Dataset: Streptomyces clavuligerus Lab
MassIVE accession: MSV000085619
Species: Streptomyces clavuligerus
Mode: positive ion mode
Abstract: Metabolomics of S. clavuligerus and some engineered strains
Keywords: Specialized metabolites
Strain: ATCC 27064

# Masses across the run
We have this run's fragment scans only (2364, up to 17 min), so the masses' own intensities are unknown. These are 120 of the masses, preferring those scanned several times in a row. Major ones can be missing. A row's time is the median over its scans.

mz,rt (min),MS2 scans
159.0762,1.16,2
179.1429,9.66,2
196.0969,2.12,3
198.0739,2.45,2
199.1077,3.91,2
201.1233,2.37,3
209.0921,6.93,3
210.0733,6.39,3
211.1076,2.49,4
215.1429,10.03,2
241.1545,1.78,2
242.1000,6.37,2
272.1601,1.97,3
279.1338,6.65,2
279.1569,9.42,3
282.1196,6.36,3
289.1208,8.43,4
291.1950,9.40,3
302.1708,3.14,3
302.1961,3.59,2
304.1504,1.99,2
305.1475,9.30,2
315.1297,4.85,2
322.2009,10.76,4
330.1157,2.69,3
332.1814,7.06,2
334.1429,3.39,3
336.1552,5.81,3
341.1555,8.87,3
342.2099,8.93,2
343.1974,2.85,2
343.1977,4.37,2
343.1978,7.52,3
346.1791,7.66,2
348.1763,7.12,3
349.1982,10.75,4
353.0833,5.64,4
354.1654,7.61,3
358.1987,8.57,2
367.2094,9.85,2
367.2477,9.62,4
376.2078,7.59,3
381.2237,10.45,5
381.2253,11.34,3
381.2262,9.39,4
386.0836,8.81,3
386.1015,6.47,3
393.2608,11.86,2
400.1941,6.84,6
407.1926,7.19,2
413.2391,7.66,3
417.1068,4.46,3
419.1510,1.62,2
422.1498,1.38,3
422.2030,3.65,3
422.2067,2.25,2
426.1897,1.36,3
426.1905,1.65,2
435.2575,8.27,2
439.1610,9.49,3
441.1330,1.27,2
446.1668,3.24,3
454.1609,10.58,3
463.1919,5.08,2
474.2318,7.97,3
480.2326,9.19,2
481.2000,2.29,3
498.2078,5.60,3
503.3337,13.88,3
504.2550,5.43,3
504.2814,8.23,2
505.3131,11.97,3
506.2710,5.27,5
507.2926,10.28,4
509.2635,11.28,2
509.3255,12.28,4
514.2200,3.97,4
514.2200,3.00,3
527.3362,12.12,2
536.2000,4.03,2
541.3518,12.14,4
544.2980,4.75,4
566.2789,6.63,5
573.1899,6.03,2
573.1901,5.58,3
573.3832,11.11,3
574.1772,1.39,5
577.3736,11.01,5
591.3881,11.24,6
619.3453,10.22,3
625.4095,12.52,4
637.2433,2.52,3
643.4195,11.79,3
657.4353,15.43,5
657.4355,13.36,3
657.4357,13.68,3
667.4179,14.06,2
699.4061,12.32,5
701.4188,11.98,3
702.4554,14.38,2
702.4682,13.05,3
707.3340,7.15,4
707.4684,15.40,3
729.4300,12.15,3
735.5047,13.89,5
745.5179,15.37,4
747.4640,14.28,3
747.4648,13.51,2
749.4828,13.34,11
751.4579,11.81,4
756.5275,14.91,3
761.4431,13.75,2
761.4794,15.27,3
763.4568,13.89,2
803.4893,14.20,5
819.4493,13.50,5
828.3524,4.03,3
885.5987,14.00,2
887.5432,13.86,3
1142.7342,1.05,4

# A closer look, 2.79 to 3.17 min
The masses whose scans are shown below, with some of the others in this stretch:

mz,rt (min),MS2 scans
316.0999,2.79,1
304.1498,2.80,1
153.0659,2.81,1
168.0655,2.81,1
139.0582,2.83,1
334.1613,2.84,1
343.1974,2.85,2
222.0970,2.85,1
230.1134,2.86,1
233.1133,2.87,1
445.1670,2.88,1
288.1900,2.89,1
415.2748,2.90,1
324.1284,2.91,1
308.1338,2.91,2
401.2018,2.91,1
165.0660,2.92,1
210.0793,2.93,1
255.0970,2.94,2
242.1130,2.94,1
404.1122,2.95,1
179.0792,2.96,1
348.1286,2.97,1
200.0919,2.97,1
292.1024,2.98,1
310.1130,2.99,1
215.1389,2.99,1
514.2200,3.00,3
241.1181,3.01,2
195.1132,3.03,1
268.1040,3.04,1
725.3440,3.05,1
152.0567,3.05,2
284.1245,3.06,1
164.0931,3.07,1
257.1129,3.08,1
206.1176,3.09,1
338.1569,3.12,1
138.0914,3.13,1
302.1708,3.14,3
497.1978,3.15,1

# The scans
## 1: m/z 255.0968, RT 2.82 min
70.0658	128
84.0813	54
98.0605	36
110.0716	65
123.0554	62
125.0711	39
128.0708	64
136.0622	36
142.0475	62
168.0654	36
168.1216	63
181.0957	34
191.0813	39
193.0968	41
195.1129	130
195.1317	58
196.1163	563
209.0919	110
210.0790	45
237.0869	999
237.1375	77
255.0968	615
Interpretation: Mass differences fit H2O to 237.0869, CH2O2 to 209.0919. Small ions: 128.0708 C6H10NO2+, 123.0554 C6H7N2O+, 110.0716 C5H8N3+, 84.0813 C5H10N+. No formula scored well. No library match.

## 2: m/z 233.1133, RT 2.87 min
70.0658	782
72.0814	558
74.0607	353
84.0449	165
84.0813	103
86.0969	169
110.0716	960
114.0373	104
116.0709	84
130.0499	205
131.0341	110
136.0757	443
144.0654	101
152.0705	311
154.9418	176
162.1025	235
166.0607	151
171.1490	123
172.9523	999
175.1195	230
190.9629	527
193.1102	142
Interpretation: Ion formula C9H17N2O5+; adduct and structure open. This scan alone may not settle the call. (p = 0.92).
Peak formulas, by exact mass: m/z 70.0658 C4H8N+; m/z 72.0814 C4H10N+; m/z 74.0607 C3H8NO+; m/z 84.0449 C4H6NO+; m/z 84.0813 C5H10N+; m/z 86.0969 C5H12N+; m/z 116.0709 C5H10NO2+; m/z 130.0499 C5H8NO3+; m/z 131.0341 C5H7O4+; m/z 136.0757 C8H10NO+; m/z 144.0654 C6H10NO3+ loss of C3H7NO2; m/z 152.0705 C8H10NO2+

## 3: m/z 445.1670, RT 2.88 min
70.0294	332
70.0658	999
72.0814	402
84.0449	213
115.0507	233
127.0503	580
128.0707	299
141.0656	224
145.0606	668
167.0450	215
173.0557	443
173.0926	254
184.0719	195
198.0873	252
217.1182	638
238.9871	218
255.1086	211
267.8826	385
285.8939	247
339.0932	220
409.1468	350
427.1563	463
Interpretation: Mass differences fit H2O to 427.1563, 2 H2O to 409.1468. Small ions: 173.0926 C7H13N2O3+, 173.0557 C6H9N2O4+, 145.0606 C5H9N2O3+, 141.0656 C6H9N2O2+, 128.0707 C6H10NO2+, 127.0503 C5H7N2O2+, 115.0507 C4H7N2O2+, 84.0449 C4H6NO+, 72.0814 C4H10N+. No formula scored well. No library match.

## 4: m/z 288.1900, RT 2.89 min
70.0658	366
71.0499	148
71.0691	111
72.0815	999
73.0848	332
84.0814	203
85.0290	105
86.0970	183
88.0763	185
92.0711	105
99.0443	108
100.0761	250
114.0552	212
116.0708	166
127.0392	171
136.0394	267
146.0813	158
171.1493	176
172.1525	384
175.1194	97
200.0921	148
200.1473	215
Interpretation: Small ions: 171.1493 C9H19N2O+, 146.0813 C6H12NO3+, 92.0711 C3H10NO2+, 88.0763 C4H10NO+, 86.0970 C5H12N+, 85.0290 C4H5O2+, 84.0814 C5H10N+. No formula scored well. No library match.

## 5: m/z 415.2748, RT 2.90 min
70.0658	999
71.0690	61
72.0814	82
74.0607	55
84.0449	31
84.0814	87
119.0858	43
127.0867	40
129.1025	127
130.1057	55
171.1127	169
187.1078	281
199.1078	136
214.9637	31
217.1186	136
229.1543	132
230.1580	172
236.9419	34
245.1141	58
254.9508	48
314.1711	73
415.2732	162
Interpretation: Small ions: 171.1127 C8H15N2O2+, 129.1025 C6H13N2O+, 84.0814 C5H10N+. No formula scored well. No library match.

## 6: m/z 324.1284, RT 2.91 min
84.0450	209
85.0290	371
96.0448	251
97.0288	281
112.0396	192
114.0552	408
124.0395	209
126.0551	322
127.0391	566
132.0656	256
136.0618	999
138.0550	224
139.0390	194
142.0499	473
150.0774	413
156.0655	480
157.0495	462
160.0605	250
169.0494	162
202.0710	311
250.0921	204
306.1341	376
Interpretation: Ion formula probably C12H22NO9+. (p = 0.81).
Peak formulas, by exact mass: m/z 84.0450 C4H6NO+; m/z 85.0290 C4H5O2+; m/z 96.0448 C5H6NO+; m/z 97.0288 C5H5O2+; m/z 112.0396 C5H6NO2+; m/z 114.0552 C5H8NO2+; m/z 124.0395 C6H6NO2+; m/z 126.0551 C6H8NO2+; m/z 127.0391 C6H7O3+; m/z 132.0656 C5H10NO3+; m/z 138.0550 C7H8NO2+; m/z 139.0390 C7H7O3+; m/z 142.0499 C6H8NO3+; m/z 156.0655 C7H10NO3+; m/z 157.0495 C7H9O4+; m/z 160.0605 C6H10NO4+; m/z 169.0494 C8H9O4+; m/z 202.0710 C8H12NO5+; m/z 250.0921 C9H16NO7+ loss of C3H6O2

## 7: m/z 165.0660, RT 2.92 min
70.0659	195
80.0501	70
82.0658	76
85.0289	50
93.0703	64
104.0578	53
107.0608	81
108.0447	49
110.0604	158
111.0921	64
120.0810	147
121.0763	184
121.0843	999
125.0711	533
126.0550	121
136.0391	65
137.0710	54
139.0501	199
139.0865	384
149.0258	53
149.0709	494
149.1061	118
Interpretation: Ion formula probably C8H9N2O2+.

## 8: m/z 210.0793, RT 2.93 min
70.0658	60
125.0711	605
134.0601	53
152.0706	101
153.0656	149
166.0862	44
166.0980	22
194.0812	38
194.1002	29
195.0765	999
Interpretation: No formula scored well. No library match.

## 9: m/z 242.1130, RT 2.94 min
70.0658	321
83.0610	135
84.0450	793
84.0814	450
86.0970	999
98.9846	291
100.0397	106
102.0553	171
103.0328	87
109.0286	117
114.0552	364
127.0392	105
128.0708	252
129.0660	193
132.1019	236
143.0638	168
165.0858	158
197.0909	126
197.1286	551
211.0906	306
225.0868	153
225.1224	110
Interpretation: Mass differences fit NH3 to 225.0868, CH3NO to 197.0909. Small ions: 132.1019 C6H14NO2+, 129.0660 C5H9N2O2+, 128.0708 C6H10NO2+, 127.0392 C6H7O3+, 114.0552 C5H8NO2+, 109.0286 C6H5O2+, 102.0553 C4H8NO2+, 100.0397 C4H6NO2+, 86.0970 C5H12N+, 84.0814 C5H10N+, 84.0450 C4H6NO+, 83.0610 C4H7N2+. No formula scored well. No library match.

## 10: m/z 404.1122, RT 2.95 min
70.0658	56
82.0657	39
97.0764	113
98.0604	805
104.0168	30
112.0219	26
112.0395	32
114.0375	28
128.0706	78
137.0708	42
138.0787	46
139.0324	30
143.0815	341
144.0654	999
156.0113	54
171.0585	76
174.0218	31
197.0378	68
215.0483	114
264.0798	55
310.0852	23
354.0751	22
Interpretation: Tentatively COC1(NC(=O)CCCC(N)C(=O)O)C(=O)N2C(C(=O)O)=C(CO)CSC21 or a related isomer (C15H21N3O8S, [M+H]+). (p = 0.51).
Peak formulas, by exact mass: m/z 70.0658 C4H8N+; m/z 97.0764 C5H9N2+; m/z 98.0604 C5H8NO+; m/z 128.0706 C6H10NO2+; m/z 137.0708 C7H9N2O+; m/z 143.0815 C6H11N2O2+; m/z 144.0654 C6H10NO3+; m/z 156.0113 C6H6NO2S+; m/z 171.0585 C7H11N2OS+; m/z 197.0378 C8H9N2O2S+; m/z 215.0483 C8H11N2O3S+; m/z 264.0798 C12H14N3O2S+
Ranked candidates for C15H21N3O8S [M+H]+: COC1(NC(=O)CCCC(N)C(=O)O)C(=O)N2C(C(=O)O)=C(CO)CSC21: 0.32; none of these: 0.68

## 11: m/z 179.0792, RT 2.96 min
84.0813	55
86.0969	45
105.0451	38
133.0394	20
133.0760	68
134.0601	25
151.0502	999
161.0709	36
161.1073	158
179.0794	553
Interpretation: Small ions: 84.0813 C5H10N+. No formula scored well. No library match.

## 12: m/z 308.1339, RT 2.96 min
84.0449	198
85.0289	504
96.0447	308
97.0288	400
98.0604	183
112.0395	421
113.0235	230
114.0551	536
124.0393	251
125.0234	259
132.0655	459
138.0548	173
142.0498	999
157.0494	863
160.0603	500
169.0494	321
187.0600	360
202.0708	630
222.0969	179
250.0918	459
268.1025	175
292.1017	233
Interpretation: Ion formula probably C12H22NO8+. (p = 0.78).
Peak formulas, by exact mass: m/z 84.0449 C4H6NO+; m/z 85.0289 C4H5O2+; m/z 96.0447 C5H6NO+; m/z 97.0288 C5H5O2+; m/z 98.0604 C5H8NO+; m/z 112.0395 C5H6NO2+; m/z 113.0235 C5H5O3+; m/z 114.0551 C5H8NO2+; m/z 124.0393 C6H6NO2+; m/z 125.0234 C6H5O3+; m/z 132.0655 C5H10NO3+; m/z 138.0548 C7H8NO2+; m/z 142.0498 C6H8NO3+; m/z 157.0494 C7H9O4+; m/z 160.0603 C6H10NO4+; m/z 169.0494 C8H9O4+; m/z 187.0600 C8H11O5+; m/z 202.0708 C8H12NO5+; m/z 222.0969 C8H16NO6+ loss of C4H6O2; m/z 250.0918 C9H16NO7+ loss of C3H6O; m/z 268.1025 C9H18NO8+ loss of C3H4

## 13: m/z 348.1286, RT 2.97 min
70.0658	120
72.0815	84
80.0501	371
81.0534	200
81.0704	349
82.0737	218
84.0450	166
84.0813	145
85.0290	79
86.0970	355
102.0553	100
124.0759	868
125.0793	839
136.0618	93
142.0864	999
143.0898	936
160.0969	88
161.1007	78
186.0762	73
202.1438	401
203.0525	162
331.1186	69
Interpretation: C14H22NO9+; most likely C14H21NO9 as [M+H]+. No structure assigned. (p = 0.83).
Peak formulas, by exact mass: m/z 70.0658 C4H8N+; m/z 72.0815 C4H10N+; m/z 80.0501 C5H6N+; m/z 81.0704 C6H9+; m/z 84.0450 C4H6NO+; m/z 84.0813 C5H10N+; m/z 85.0290 C4H5O2+; m/z 86.0970 C5H12N+; m/z 102.0553 C4H8NO2+; m/z 124.0759 C7H10NO+; m/z 142.0864 C7H12NO2+; m/z 160.0969 C7H14NO3+; m/z 186.0762 C8H12NO4+; m/z 202.1438 C10H20NO3+

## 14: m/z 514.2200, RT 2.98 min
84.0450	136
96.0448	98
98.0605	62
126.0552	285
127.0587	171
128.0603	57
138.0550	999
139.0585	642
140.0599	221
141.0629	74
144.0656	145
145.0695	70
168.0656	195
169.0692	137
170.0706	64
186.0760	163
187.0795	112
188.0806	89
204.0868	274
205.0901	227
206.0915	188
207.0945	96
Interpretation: Small ions: 168.0656 C8H10NO3+, 144.0656 C6H10NO3+, 138.0550 C7H8NO2+, 126.0552 C6H8NO2+, 98.0605 C5H8NO+, 96.0448 C5H6NO+, 84.0450 C4H6NO+. No formula scored well. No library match.

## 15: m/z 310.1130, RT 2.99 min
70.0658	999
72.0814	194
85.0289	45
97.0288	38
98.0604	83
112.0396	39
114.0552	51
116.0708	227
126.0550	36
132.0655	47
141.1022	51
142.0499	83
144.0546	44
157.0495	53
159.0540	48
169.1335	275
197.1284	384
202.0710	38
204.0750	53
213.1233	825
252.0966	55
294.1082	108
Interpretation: Ion formula C11H20NO9+; adduct and structure open. This ion alone may not settle the call. Some main peaks are unassigned, so the spectrum may be mixed.

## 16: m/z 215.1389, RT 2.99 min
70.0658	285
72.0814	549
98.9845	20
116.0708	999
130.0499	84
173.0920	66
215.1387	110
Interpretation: [M+H]+ of C10H18N2O3; probably Valylproline, CC(C)C(N)C(=O)N1CCCC1C(=O)O or a near isomer. (p = 0.76). Class: Carboxylic acids and derivatives.
Peak formulas, by exact mass: m/z 70.0658 C4H8N+; m/z 72.0814 C4H10N+; m/z 116.0708 C5H10NO2+ loss of C5H9NO; m/z 130.0499 C5H8NO3+ loss of C5H11N; m/z 173.0920 C7H13N2O3+ loss of C3H6; m/z 215.1387 precursor

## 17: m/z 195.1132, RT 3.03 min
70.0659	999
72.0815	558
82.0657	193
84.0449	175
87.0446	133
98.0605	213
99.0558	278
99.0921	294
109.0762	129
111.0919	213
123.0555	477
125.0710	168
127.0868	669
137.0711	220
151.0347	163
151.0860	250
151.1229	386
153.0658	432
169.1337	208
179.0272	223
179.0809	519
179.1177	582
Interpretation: Mass differences fit C3H6 to 153.0658, CO2 to 151.1229. Small ions: 153.0658 C7H9N2O2+, 151.1229 C9H15N2+, 137.0711 C7H9N2O+, 127.0868 C6H11N2O+, 125.0710 C6H9N2O+, 123.0555 C6H7N2O+, 111.0919 C6H11N2+, 109.0762 C6H9N2+, 99.0921 C5H11N2+, 99.0558 C4H7N2O+, 98.0605 C5H8NO+, 87.0446 C4H7O2+, 84.0449 C4H6NO+, 82.0657 C5H8N+. No formula scored well. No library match.

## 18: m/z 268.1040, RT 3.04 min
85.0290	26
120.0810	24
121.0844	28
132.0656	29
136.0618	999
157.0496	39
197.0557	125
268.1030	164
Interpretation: [M+H]+ of C10H13N5O4; probably Adenosine, Nc1ncnc2c1ncn2C1OC(CO)C(O)C1O or a near isomer. (p = 0.76). Class: Purine nucleosides.
Peak formulas, by exact mass: m/z 136.0618 C5H6N5+; m/z 197.0557 C8H9N2O4+ loss of C2H5N3; m/z 268.1030 precursor
Ranked candidates for C10H13N5O4 [M+H]+: Adenosine, Nc1ncnc2c1ncn2C1OC(CO)C(O)C1O: 0.48; none of these: 0.52

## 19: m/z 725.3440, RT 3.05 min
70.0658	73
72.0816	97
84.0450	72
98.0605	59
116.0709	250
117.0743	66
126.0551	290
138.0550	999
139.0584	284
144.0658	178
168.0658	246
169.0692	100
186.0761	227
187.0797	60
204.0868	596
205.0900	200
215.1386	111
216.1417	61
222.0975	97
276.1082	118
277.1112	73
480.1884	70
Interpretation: Small ions: 168.0658 C8H10NO3+, 144.0658 C6H10NO3+, 138.0550 C7H8NO2+, 126.0551 C6H8NO2+, 116.0709 C5H10NO2+, 98.0605 C5H8NO+. No formula scored well. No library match.

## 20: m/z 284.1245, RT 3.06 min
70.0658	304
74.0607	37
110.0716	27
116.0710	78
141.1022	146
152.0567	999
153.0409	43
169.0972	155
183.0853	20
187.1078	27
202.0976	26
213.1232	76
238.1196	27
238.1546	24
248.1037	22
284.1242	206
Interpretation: Small ions: 169.0972 C8H13N2O2+, 141.1022 C7H13N2O+, 116.0710 C5H10NO2+. No formula scored well. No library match.

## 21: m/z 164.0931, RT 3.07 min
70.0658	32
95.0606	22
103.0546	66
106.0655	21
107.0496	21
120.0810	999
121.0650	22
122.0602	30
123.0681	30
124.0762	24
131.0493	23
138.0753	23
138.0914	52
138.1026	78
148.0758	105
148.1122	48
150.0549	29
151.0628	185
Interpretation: Small ions: 120.0810 C8H10N+, 103.0546 C8H7+. No formula scored well. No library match.

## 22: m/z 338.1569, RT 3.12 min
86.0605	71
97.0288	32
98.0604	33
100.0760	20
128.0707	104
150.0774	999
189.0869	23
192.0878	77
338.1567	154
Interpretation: C13H20N7O4+; most likely C13H19N7O4 as [M+H]+. No structure assigned. (p = 0.82). Class: Purine nucleosides.
Peak formulas, by exact mass: m/z 86.0605 C4H8NO+; m/z 128.0707 C6H10NO2+; m/z 150.0774 C6H8N5+; m/z 192.0878 C8H10N5O+; m/z 338.1567 precursor

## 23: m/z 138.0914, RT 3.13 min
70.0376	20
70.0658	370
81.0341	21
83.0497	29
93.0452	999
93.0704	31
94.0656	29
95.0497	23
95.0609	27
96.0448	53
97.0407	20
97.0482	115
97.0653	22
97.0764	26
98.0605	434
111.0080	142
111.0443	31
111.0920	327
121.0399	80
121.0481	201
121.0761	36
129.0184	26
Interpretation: Ion formula C8H12NO+; adduct and structure open. This scan alone may not settle the call. Some main peaks are unassigned, so the spectrum may be mixed.

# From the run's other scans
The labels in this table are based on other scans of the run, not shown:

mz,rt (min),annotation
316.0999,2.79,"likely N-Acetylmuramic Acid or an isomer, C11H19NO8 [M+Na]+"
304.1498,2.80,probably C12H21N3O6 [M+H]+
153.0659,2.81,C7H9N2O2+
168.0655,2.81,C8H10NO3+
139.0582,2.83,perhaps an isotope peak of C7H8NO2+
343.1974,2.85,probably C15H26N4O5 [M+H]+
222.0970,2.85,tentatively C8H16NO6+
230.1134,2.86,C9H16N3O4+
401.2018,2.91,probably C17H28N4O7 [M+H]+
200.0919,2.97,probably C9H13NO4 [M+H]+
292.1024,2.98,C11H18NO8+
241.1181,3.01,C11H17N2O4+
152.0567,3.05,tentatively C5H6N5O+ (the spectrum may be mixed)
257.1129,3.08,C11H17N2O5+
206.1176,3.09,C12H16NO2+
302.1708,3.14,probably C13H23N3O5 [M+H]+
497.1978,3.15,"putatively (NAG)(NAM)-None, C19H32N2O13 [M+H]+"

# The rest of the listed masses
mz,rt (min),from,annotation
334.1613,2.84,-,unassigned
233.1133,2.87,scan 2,probably C9H17N2O5+
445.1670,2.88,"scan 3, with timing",probably [M+2Na-H]+ of the molecule that gives 401.2018 (C17H28N4O7)
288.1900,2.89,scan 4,unassigned
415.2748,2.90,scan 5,unassigned
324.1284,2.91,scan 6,tentatively C12H22NO9+
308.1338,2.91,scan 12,tentatively C12H22NO8+
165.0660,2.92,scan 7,tentatively C8H9N2O2+
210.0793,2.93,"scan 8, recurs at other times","unassigned (perhaps background, or a peak's tail)"
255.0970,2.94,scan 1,unassigned
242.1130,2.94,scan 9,unassigned
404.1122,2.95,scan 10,"tentatively COC1(NC(=O)CCCC(N)C(=O)O)C(=O)N2C(C(=O)O)=C(CO)CSC21 or an isomer, C15H21N3O8S [M+H]+"
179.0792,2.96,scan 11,unassigned
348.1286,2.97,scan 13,probably C14H21NO9 [M+H]+
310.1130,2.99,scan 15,probably C11H20NO9+ (the spectrum may be mixed)
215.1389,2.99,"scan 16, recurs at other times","likely Valylproline or an isomer, C10H18N2O3 [M+H]+ (perhaps background, or a peak's tail)"
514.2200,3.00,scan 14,unassigned
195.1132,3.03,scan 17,unassigned
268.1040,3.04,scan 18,"likely Adenosine or an isomer, C10H13N5O4 [M+H]+"
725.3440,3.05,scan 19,unassigned
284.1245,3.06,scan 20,unassigned
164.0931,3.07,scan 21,unassigned
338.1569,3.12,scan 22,probably C13H19N7O4 [M+H]+
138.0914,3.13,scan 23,probably C8H12NO+ (the spectrum may be mixed)

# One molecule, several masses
- At 2.91 min, 2 masses probably come from one molecule, C17H28N4O7: 401.2018 [M+H]+ and 445.1670 [M+2Na-H]+.